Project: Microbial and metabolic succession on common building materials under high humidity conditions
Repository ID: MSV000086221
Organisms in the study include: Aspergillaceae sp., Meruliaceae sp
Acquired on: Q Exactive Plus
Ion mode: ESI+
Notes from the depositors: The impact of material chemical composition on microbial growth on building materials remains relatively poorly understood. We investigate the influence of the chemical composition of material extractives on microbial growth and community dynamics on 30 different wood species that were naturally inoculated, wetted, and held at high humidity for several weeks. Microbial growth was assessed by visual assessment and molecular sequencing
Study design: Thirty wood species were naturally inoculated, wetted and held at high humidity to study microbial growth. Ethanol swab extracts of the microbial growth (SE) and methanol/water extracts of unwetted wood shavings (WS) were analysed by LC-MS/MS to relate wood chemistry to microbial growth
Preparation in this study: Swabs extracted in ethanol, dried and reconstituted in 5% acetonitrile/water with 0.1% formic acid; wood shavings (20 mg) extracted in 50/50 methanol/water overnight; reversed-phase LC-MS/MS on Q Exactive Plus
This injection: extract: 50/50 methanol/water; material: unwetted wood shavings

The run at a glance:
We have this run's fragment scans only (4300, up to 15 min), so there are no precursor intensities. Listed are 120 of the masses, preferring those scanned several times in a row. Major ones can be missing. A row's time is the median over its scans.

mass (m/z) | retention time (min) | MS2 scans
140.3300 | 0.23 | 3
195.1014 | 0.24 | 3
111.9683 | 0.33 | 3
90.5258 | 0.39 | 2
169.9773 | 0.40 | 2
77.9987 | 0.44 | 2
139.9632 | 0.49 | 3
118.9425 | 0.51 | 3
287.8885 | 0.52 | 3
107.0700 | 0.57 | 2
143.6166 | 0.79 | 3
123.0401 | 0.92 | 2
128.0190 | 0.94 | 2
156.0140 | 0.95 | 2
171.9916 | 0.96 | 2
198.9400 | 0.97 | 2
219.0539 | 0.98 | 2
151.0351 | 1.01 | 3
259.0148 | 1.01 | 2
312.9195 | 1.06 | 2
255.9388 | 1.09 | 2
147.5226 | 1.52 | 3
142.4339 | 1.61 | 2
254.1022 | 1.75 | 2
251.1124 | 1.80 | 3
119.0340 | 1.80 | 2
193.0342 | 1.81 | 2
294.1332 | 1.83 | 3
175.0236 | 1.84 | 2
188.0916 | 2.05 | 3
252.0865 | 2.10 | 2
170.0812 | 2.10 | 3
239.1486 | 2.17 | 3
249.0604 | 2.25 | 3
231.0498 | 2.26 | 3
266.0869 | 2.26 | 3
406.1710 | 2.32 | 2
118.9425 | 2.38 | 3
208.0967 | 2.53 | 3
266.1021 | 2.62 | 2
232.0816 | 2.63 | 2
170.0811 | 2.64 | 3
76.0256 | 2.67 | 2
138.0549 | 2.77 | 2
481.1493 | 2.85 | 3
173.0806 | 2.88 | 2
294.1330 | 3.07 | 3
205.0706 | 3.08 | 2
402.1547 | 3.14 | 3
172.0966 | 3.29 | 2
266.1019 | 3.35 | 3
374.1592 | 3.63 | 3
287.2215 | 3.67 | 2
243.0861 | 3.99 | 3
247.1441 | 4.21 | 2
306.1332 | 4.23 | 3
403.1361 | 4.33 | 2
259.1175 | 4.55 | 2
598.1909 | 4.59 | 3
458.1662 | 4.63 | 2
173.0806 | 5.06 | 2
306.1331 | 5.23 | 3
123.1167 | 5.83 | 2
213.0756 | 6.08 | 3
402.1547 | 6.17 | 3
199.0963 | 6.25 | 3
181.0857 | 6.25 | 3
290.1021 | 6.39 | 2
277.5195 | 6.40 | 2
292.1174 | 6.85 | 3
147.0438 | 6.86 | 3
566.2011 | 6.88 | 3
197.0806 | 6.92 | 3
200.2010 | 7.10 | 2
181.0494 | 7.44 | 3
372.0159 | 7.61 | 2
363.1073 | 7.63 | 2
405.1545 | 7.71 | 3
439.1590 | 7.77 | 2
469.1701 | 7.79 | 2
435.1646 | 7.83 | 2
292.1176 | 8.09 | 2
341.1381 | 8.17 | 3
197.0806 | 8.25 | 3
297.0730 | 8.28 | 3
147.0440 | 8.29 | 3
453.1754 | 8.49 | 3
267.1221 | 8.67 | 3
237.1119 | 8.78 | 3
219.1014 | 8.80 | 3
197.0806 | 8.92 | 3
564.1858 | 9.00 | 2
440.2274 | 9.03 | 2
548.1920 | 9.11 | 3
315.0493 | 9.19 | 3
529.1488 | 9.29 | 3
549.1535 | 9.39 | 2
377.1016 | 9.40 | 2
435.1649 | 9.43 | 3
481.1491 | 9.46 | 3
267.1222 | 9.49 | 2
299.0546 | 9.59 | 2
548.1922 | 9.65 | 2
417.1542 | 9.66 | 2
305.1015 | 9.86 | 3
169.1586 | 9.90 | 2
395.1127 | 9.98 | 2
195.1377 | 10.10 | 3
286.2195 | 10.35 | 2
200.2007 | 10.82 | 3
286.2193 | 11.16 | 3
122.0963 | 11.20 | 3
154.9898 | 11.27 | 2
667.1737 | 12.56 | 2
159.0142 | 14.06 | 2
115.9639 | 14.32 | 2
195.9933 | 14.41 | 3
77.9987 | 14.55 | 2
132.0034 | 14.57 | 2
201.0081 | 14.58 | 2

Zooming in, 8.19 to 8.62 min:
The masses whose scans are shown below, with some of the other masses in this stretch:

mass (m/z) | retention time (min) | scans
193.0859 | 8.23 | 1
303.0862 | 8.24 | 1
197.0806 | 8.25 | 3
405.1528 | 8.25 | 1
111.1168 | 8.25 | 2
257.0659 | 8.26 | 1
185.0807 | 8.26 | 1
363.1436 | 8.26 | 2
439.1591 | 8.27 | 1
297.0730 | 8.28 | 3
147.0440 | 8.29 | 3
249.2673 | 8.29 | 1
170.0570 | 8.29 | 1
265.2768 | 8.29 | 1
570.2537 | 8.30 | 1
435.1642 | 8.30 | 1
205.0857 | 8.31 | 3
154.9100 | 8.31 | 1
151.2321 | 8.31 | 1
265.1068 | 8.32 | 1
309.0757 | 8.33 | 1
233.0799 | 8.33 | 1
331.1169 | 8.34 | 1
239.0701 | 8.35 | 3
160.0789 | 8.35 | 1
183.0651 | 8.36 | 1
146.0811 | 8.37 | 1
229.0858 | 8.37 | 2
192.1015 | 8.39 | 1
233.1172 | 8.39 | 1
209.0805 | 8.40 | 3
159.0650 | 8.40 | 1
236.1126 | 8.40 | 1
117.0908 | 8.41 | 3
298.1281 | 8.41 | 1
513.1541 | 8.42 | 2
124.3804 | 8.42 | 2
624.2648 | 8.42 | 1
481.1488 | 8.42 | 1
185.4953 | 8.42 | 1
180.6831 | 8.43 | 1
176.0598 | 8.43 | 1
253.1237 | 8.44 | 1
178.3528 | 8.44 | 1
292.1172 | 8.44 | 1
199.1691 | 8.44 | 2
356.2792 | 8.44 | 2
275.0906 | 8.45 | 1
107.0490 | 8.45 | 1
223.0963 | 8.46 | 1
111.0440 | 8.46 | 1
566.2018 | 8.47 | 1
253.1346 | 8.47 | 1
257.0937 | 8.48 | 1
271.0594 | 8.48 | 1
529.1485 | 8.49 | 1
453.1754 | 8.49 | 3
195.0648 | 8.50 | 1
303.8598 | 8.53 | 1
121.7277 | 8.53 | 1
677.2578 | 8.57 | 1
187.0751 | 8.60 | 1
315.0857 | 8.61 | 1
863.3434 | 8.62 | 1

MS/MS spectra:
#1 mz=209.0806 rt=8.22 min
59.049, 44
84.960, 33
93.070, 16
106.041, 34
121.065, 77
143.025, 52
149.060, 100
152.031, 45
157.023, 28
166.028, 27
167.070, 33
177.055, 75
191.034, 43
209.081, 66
Composition C11H13O4+; not identified further. (p = 1.00).
Peak formulas, by exact mass: 59.049: C3H7O+; 93.070: C7H9+; 106.041: C7H6O+•; 121.065: C8H9O+; 149.060: C9H9O2+; 167.070: C9H11O3+; 177.055: C10H9O3+; 209.081: C11H13O4+ (precursor)

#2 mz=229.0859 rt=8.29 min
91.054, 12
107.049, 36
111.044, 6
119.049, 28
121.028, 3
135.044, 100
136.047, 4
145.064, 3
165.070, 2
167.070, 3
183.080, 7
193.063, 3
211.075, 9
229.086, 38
Composition C14H13O3+; not identified further. (p = 1.00). Likely class: Stilbenes.
Peak formulas, by exact mass: 91.054: C7H7+; 107.049: C7H7O+; 111.044: C6H7O2+; 119.049: C8H7O+; 135.044: C8H7O2+; 183.080: C13H11O+; 211.075: C14H11O2+; 229.086: C14H13O3+ (precursor)

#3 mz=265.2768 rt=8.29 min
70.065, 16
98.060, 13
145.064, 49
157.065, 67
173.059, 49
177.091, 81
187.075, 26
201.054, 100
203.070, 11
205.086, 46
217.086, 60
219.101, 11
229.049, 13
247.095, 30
No confident match or formula.

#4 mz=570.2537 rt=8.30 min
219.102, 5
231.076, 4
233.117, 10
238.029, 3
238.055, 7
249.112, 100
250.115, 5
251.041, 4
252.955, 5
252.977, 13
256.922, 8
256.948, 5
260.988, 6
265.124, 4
Tentatively Lyoniside, COc1cc(C2c3c(cc(OC)c(O)c3OC)CC(CO)C2COC2OCC(O)C(O)C2O)cc(OC)c1O or a related isomer (C27H36O12, [M+NH4]+). (p = 0.57).
Peak formulas, by exact mass: 219.102: C13H15O3+; 233.117: C14H17O3+; 238.055: C7H12NO8+; 249.112: C14H17O4+; 260.988: C8H5O10+
Candidates for C27H36O12 [M+NH4]+, with the chance of each: 0.18 Lyoniside, COc1cc(C2c3c(cc(OC)c(O)c3OC)CC(CO)C2COC2OCC(O)C(O)C2O)cc(OC)c1O; 0.06 COc1cc(C2c3c(cc(OC)c(OC4OCC(O)C(O)C4O)c3OC)CC(CO)C2CO)cc(OC)c1O; 0.05 COc1cc(C2c3c(cc(OC)c(O)c3OC)CC(COC3C(O)OCC(O)C3O)C2CO)cc(OC)c1O; 0.71 none of these

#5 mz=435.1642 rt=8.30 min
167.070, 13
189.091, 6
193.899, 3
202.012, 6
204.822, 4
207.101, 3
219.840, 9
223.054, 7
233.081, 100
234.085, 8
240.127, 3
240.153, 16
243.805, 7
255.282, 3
Tentatively Ciwujiatone, COc1cc(C(=O)C2COC(c3cc(OC)c(O)c(OC)c3)C2CO)cc(OC)c1O (C22H26O9, [M+H]+). (p = 0.57). Likely class: Furanoid lignans. A better scan would help confirm this.
Peak formulas, by exact mass: 167.070: C9H11O3+; 189.091: C12H13O2+; 233.081: C13H13O4+
Candidates for C22H26O9 [M+H]+, with the chance of each: 0.57 Ciwujiatone, COc1cc(C(=O)C2COC(c3cc(OC)c(O)c(OC)c3)C2CO)cc(OC)c1O; 0.43 none of these

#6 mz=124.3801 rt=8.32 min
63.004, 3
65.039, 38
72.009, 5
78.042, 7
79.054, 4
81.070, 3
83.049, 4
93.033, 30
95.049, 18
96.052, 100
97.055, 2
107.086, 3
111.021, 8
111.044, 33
Not annotated.

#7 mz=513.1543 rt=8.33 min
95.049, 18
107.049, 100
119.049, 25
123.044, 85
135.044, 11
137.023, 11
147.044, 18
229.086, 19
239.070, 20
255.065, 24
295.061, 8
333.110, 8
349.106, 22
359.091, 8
C30H25O8+; most likely C30H24O8 as [M+H]+. No structure assigned. (p = 0.95).
Peak formulas, by exact mass: 95.049: C6H7O+; 107.049: C7H7O+; 119.049: C8H7O+; 123.044: C7H7O2+; 135.044: C8H7O2+; 137.023: C7H5O3+; 147.044: C9H7O2+; 229.086: C14H13O3+; 239.070: C15H11O3+; 255.065: C15H11O4+; 295.061: C17H11O5+; 349.106: C21H17O5+; 359.091: C22H15O5+

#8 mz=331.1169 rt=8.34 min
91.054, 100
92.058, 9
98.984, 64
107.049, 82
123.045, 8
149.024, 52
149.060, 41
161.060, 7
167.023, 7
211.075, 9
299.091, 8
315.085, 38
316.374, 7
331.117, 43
C18H19O6+; most likely C18H18O6 as [M+H]+. No structure assigned. (p = 0.80).
Peak formulas, by exact mass: 91.054: C7H7+; 107.049: C7H7O+; 123.045: C7H7O2+; 149.024: C8H5O3+; 149.060: C9H9O2+; 161.060: C10H9O2+; 211.075: C14H11O2+; 299.091: C17H15O5+; 315.085: C17H15O6+; 331.117: C18H19O6+ (precursor)

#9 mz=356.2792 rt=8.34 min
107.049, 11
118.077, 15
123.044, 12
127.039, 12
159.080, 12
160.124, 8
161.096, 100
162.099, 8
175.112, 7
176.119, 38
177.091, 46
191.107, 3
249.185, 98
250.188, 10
Tentatively 1,4-bis(2-tert-butylperoxypropan-2-yl)benzene, CC(C)(C)OOC(C)(C)c1ccc(C(C)(C)OOC(C)(C)C)cc1 (C20H34O4, [M+NH4]+). (p = 0.56).
Peak formulas, by exact mass: 107.049: C7H7O+; 118.077: C9H10+•; 123.044: C7H7O2+; 127.039: C6H7O3+; 159.080: C11H11O+; 161.096: C11H13O+; 175.112: C12H15O+; 176.119: C12H16O+•; 177.091: C11H13O2+
Candidates for C20H34O4 [M+NH4]+, with the chance of each: 0.56 1,4-bis(2-tert-butylperoxypropan-2-yl)benzene, CC(C)(C)OOC(C)(C)c1ccc(C(C)(C)OOC(C)(C)C)cc1; 0.44 none of these

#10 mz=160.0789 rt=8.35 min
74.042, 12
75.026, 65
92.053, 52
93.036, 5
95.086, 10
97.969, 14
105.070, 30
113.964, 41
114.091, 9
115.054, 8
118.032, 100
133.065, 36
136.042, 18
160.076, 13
Ranked ion formulas (unconfirmed): C7H14NOS+, score 0.42. Mass differences fit C3H6 to 118.032. Low-mass fragments fit 114.091 C6H12NO+, 95.086 C7H11+.

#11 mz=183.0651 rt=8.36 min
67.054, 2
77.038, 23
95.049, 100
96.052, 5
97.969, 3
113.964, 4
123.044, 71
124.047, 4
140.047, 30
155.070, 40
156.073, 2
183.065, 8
C9H10O4, seen as [M+H]+. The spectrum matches Syringaldehyde, COc1cc(C=O)cc(OC)c1O (MSI level 2).
Peak formulas, by exact mass: 67.054: C5H7+; 77.038: C6H5+ phenyl; 95.049: C6H7O+; 123.044: C7H7O2+; 140.047: C7H8O3+•; 155.070: C8H11O3+; 183.065: C9H11O4+ (precursor)

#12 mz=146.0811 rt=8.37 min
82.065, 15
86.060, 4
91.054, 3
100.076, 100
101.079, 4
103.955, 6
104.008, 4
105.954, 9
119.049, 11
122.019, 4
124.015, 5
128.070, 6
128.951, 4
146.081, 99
C6H12NO3+; most likely C6H11NO3 as [M+H]+. No structure assigned. (p = 0.97).
Peak formulas, by exact mass: 82.065: C5H8N+; 100.076: C5H10NO+; 128.070: C6H10NO2+; 146.081: C6H12NO3+ (precursor)
Candidates for C6H11NO3 [M+H]+, with the chance of each: 0.06 CN1CC(O)CC1C(=O)O; 0.06 O=C(O)C1CCC(O)CN1; 0.03 O=C(O)C1CC(O)CCN1; 0.85 none of these

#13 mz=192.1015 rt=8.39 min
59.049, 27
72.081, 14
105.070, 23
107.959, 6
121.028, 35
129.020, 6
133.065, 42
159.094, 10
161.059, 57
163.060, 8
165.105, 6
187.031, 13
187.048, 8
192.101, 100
Composition C11H14NO2+; not identified further. (p = 0.98).
Peak formulas, by exact mass: 59.049: C3H7O+; 72.081: C4H10N+; 105.070: C8H9+; 121.028: C7H5O2+; 133.065: C9H9O+; 161.059: C10H9O2+; 192.101: C11H14NO2+ (precursor)

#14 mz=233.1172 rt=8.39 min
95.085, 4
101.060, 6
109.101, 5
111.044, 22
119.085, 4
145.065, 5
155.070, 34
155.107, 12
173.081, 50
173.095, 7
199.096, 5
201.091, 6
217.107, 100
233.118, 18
Best ion formula, uncertain: C14H17O3+. Possibly formed in the source. Much of the strong signal is not assigned to this ion.

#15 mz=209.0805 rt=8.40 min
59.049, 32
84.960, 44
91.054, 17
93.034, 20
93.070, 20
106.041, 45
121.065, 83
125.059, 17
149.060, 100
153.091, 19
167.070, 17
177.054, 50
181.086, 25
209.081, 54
Composition C11H13O4+; not identified further. A better scan would help confirm this. (p = 0.93).
Peak formulas, by exact mass: 59.049: C3H7O+; 91.054: C7H7+; 93.034: C6H5O+; 93.070: C7H9+; 106.041: C7H6O+•; 121.065: C8H9O+; 125.059: C7H9O2+; 149.060: C9H9O2+; 153.091: C9H13O2+; 167.070: C9H11O3+; 177.054: C10H9O3+; 181.086: C10H13O3+; 209.081: C11H13O4+ (precursor)

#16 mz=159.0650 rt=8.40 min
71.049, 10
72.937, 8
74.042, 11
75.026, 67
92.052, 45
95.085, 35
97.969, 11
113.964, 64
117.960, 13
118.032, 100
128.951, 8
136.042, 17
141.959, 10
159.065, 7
Composition C7H11O4+; not identified further. Possibly formed in the source. Much of the strong signal is not assigned to this ion.

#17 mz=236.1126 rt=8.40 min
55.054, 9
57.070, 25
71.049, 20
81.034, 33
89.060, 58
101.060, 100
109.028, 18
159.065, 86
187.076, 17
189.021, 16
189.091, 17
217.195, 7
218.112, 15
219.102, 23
Composition C9H18NO6+; not identified further. (p = 0.95).
Peak formulas, by exact mass: 55.054: C4H7+; 57.070: C4H9+; 71.049: C4H7O+; 81.034: C5H5O+; 89.060: C4H9O2+; 101.060: C5H9O2+; 109.028: C6H5O2+; 159.065: C7H11O4+

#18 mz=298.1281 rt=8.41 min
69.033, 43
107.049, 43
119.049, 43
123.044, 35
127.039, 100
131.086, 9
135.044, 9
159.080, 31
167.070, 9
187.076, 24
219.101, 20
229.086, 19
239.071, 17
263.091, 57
C14H20NO6+; most likely C14H16O6 as [M+NH4]+. No structure assigned. (p = 0.96).
Peak formulas, by exact mass: 69.033: C4H5O+; 107.049: C7H7O+; 119.049: C8H7O+; 123.044: C7H7O2+; 127.039: C6H7O3+; 131.086: C10H11+; 135.044: C8H7O2+; 159.080: C11H11O+; 167.070: C9H11O3+; 187.076: C12H11O2+; 219.101: C13H15O3+; 263.091: C14H15O5+

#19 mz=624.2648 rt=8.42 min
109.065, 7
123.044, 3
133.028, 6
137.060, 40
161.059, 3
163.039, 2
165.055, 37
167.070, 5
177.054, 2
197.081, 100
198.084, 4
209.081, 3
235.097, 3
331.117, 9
C30H42NO13+; most likely C30H38O13 as [M+NH4]+. No structure assigned. (p = 0.99).
Peak formulas, by exact mass: 109.065: C7H9O+; 133.028: C8H5O2+; 137.060: C8H9O2+; 165.055: C9H9O3+; 167.070: C9H11O3+; 197.081: C10H13O4+; 331.117: C18H19O6+

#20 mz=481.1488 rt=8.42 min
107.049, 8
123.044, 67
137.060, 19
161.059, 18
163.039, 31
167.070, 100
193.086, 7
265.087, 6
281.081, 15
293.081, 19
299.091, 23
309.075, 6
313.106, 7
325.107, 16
C26H25O9+; most likely C26H24O9 as [M+H]+. No structure assigned. (p = 0.77).
Peak formulas, by exact mass: 107.049: C7H7O+; 123.044: C7H7O2+; 137.060: C8H9O2+; 161.059: C10H9O2+; 163.039: C9H7O3+; 167.070: C9H11O3+; 193.086: C11H13O3+; 281.081: C17H13O4+; 293.081: C18H13O4+; 299.091: C17H15O5+; 309.075: C18H13O5+; 313.106: C18H17O5+; 325.107: C19H17O5+

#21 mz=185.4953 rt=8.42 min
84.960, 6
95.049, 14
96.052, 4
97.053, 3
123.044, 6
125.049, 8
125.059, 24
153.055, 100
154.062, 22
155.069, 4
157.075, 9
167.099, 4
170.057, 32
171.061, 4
Not annotated.

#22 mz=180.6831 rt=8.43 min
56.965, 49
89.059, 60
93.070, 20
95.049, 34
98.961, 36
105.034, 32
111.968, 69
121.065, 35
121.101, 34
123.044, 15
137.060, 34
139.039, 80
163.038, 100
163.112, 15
Not annotated.

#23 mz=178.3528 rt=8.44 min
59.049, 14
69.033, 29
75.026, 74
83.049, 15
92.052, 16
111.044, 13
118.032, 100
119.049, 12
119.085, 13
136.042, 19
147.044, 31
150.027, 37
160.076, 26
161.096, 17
No confident match or formula.

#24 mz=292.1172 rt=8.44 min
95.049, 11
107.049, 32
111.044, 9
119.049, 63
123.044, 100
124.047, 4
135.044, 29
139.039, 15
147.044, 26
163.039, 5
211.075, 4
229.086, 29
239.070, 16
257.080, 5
C15H18NO5+; most likely C15H14O5 as [M+NH4]+. No structure assigned. (p = 0.99).
Peak formulas, by exact mass: 95.049: C6H7O+; 107.049: C7H7O+; 111.044: C6H7O2+; 119.049: C8H7O+; 123.044: C7H7O2+; 135.044: C8H7O2+; 139.039: C7H7O3+; 147.044: C9H7O2+; 163.039: C9H7O3+; 229.086: C14H13O3+; 239.070: C15H11O3+; 257.080: C15H13O4+

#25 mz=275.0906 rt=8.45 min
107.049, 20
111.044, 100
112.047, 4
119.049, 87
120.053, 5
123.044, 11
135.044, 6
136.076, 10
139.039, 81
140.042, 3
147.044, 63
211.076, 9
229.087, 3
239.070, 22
Elutes with scan 24, and the two masses fit one molecule, C15H14O5, as [M+NH4]+ there and [M+H]+ here. So this ion is probably C15H15O5+.
Peak formulas, by exact mass: 107.049: C7H7O+; 111.044: C6H7O2+; 119.049: C8H7O+; 123.044: C7H7O2+; 135.044: C8H7O2+; 139.039: C7H7O3+; 147.044: C9H7O2+; 211.076: C14H11O2+; 239.070: C15H11O3+

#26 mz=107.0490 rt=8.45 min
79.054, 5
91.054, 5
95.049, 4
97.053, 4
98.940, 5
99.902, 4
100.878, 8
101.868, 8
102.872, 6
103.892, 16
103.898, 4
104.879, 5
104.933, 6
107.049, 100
Best ion formula, uncertain: C7H7O+.

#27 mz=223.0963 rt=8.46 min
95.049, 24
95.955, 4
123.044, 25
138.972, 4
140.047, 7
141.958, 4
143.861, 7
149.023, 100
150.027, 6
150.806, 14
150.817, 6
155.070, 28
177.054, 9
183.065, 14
C12H15O4+; most likely C12H14O4 as [M+H]+. No structure assigned. (p = 0.97).
Peak formulas, by exact mass: 95.049: C6H7O+; 123.044: C7H7O2+; 149.023: C8H5O3+; 155.070: C8H11O3+; 177.054: C10H9O3+; 183.065: C9H11O4+
Candidates for C12H14O4 [M+H]+, with the chance of each: 0.35 Diethyl phthalate, CCOC(=O)c1ccccc1C(=O)OCC; 0.65 none of these

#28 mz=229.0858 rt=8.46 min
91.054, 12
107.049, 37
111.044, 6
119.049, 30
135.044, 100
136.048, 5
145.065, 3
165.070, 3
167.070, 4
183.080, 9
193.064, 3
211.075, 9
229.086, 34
Composition C14H13O3+; not identified further. (p = 1.00).
Peak formulas, by exact mass: 91.054: C7H7+; 107.049: C7H7O+; 111.044: C6H7O2+; 119.049: C8H7O+; 135.044: C8H7O2+; 183.080: C13H11O+; 211.075: C14H11O2+; 229.086: C14H13O3+ (precursor)

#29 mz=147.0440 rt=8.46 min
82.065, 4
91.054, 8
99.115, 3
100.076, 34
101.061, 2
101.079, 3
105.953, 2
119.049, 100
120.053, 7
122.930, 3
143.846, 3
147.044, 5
Composition C9H7O2+; not identified further. A better scan would help confirm this. (p = 0.94).
Peak formulas, by exact mass: 91.054: C7H7+; 119.049: C8H7O+; 147.044: C9H7O2+ (precursor)

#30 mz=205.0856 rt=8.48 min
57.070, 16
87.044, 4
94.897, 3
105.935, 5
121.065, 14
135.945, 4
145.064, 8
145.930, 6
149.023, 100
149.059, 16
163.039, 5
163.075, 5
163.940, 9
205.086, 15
Composition C12H13O3+; not identified further. (p = 1.00).
Peak formulas, by exact mass: 57.070: C4H9+; 121.065: C8H9O+; 145.064: C10H9O+; 149.023: C8H5O3+; 149.059: C9H9O2+; 163.039: C9H7O3+; 163.075: C10H11O2+; 205.086: C12H13O3+ (precursor)

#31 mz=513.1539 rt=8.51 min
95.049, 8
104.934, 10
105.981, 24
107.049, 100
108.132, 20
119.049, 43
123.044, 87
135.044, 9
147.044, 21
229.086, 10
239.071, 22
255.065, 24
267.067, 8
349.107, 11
C30H25O8+; most likely C30H24O8 as [M+H]+. No structure assigned. (p = 0.92).
Peak formulas, by exact mass: 95.049: C6H7O+; 107.049: C7H7O+; 119.049: C8H7O+; 123.044: C7H7O2+; 135.044: C8H7O2+; 147.044: C9H7O2+; 229.086: C14H13O3+; 239.071: C15H11O3+; 255.065: C15H11O4+; 349.107: C21H17O5+

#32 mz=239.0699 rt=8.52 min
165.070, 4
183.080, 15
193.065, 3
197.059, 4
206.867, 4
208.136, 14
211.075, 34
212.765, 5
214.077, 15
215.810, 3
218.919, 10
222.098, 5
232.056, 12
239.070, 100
Composition C15H11O3+; not identified further.

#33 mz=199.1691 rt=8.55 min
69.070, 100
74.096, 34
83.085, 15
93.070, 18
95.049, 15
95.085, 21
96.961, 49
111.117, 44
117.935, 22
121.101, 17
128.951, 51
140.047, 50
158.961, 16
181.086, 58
C12H23O2+; most likely C12H22O2 as [M+H]+. No structure assigned. Much of the strong signal is not assigned to this ion.

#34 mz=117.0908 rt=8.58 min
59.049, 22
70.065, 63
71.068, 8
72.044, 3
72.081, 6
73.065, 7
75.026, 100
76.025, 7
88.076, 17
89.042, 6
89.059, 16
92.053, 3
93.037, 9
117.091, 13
Mass differences fit C2H4 to 89.059. Low-mass fragments fit 89.059 C4H9O2+, 88.076 C4H10NO+, 73.065 C4H9O+, 72.081 C4H10N+, 70.065 C4H8N+, 59.049 C3H7O+. Often a marker: 89.059 (polyethylene glycol unit), 70.065 (proline immonium); isomers are possible.

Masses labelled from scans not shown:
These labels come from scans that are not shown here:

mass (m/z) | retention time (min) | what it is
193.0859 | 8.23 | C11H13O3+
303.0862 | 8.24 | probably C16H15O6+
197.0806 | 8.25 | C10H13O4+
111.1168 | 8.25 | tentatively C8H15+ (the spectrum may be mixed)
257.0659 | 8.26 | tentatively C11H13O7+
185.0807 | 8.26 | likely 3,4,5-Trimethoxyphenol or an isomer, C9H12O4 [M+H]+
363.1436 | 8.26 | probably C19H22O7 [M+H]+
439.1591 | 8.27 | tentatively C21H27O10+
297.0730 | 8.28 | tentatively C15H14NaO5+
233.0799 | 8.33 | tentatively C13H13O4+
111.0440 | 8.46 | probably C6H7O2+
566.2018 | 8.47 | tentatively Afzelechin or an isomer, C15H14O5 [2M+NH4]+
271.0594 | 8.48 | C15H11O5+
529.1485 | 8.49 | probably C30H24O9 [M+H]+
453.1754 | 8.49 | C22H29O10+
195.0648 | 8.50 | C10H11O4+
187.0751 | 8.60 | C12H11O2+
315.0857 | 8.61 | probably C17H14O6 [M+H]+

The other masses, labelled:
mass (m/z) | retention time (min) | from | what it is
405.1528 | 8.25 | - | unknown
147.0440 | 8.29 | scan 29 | probably C9H7O2+
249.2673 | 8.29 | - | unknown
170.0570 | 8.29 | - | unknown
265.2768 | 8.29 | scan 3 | unknown
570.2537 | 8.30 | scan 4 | tentatively Lyoniside or an isomer, C27H36O12 [M+NH4]+
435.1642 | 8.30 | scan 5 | tentatively Ciwujiatone, C22H26O9 [M+H]+
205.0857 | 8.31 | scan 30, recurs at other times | C12H13O3+ (perhaps background, or a peak's tail)
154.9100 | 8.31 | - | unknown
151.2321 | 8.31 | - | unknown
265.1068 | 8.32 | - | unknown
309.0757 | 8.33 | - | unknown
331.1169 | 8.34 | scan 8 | probably C18H18O6 [M+H]+
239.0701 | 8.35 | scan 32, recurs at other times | probably C15H11O3+ (perhaps background, or a peak's tail)
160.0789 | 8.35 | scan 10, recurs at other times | unknown (perhaps background, or a peak's tail)
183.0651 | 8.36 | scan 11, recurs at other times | putatively Syringaldehyde, C9H10O4 [M+H]+ (perhaps background, or a peak's tail)
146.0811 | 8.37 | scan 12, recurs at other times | probably C6H11NO3 [M+H]+ (perhaps background, or a peak's tail)
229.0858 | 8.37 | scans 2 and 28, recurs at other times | C14H13O3+ (perhaps background, or a peak's tail)
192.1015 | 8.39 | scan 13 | C11H14NO2+
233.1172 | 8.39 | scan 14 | tentatively C14H17O3+ (the spectrum may be mixed)
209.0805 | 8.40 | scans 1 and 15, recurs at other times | C11H13O4+ (perhaps background, or a peak's tail)
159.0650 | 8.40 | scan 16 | probably C7H11O4+ (the spectrum may be mixed)
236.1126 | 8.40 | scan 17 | C9H18NO6+
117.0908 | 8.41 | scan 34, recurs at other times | unknown (perhaps background, or a peak's tail)
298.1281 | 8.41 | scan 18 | probably C14H16O6 [M+NH4]+
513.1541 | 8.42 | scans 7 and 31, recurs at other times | probably C30H24O8 [M+H]+ (perhaps background, or a peak's tail)
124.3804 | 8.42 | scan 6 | unknown
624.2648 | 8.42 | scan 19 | probably C30H38O13 [M+NH4]+
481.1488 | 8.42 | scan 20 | probably C26H24O9 [M+H]+
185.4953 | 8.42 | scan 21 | unknown
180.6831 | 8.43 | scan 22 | unknown
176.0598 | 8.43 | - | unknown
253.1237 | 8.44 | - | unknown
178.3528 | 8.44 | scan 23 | unknown
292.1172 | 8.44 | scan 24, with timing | probably [M+NH4]+ of the molecule that gives 566.2018 (tentatively Afzelechin or an isomer)
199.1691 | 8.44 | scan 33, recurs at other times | probably C12H22O2 [M+H]+ (the spectrum may be mixed) (perhaps background, or a peak's tail)
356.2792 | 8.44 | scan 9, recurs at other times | tentatively 1,4-bis(2-tert-butylperoxypropan-2-yl)benzene, C20H34O4 [M+NH4]+, usually a lab contaminant (perhaps background, or a peak's tail)
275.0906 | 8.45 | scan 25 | probably C15H14O5 [M+H]+
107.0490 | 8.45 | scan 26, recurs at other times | tentatively C7H7O+ (perhaps background, or a peak's tail)
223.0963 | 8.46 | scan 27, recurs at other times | probably C12H14O4 [M+H]+ (perhaps background, or a peak's tail)
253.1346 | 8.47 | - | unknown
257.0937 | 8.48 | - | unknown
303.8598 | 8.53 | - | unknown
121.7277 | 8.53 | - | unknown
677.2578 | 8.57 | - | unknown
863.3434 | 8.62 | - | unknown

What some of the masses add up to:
- At 8.47 min, 2 masses probably come from one molecule, tentatively Afzelechin or an isomer (C15H14O5): 566.2018 [2M+NH4]+ and 292.1172 [M+NH4]+.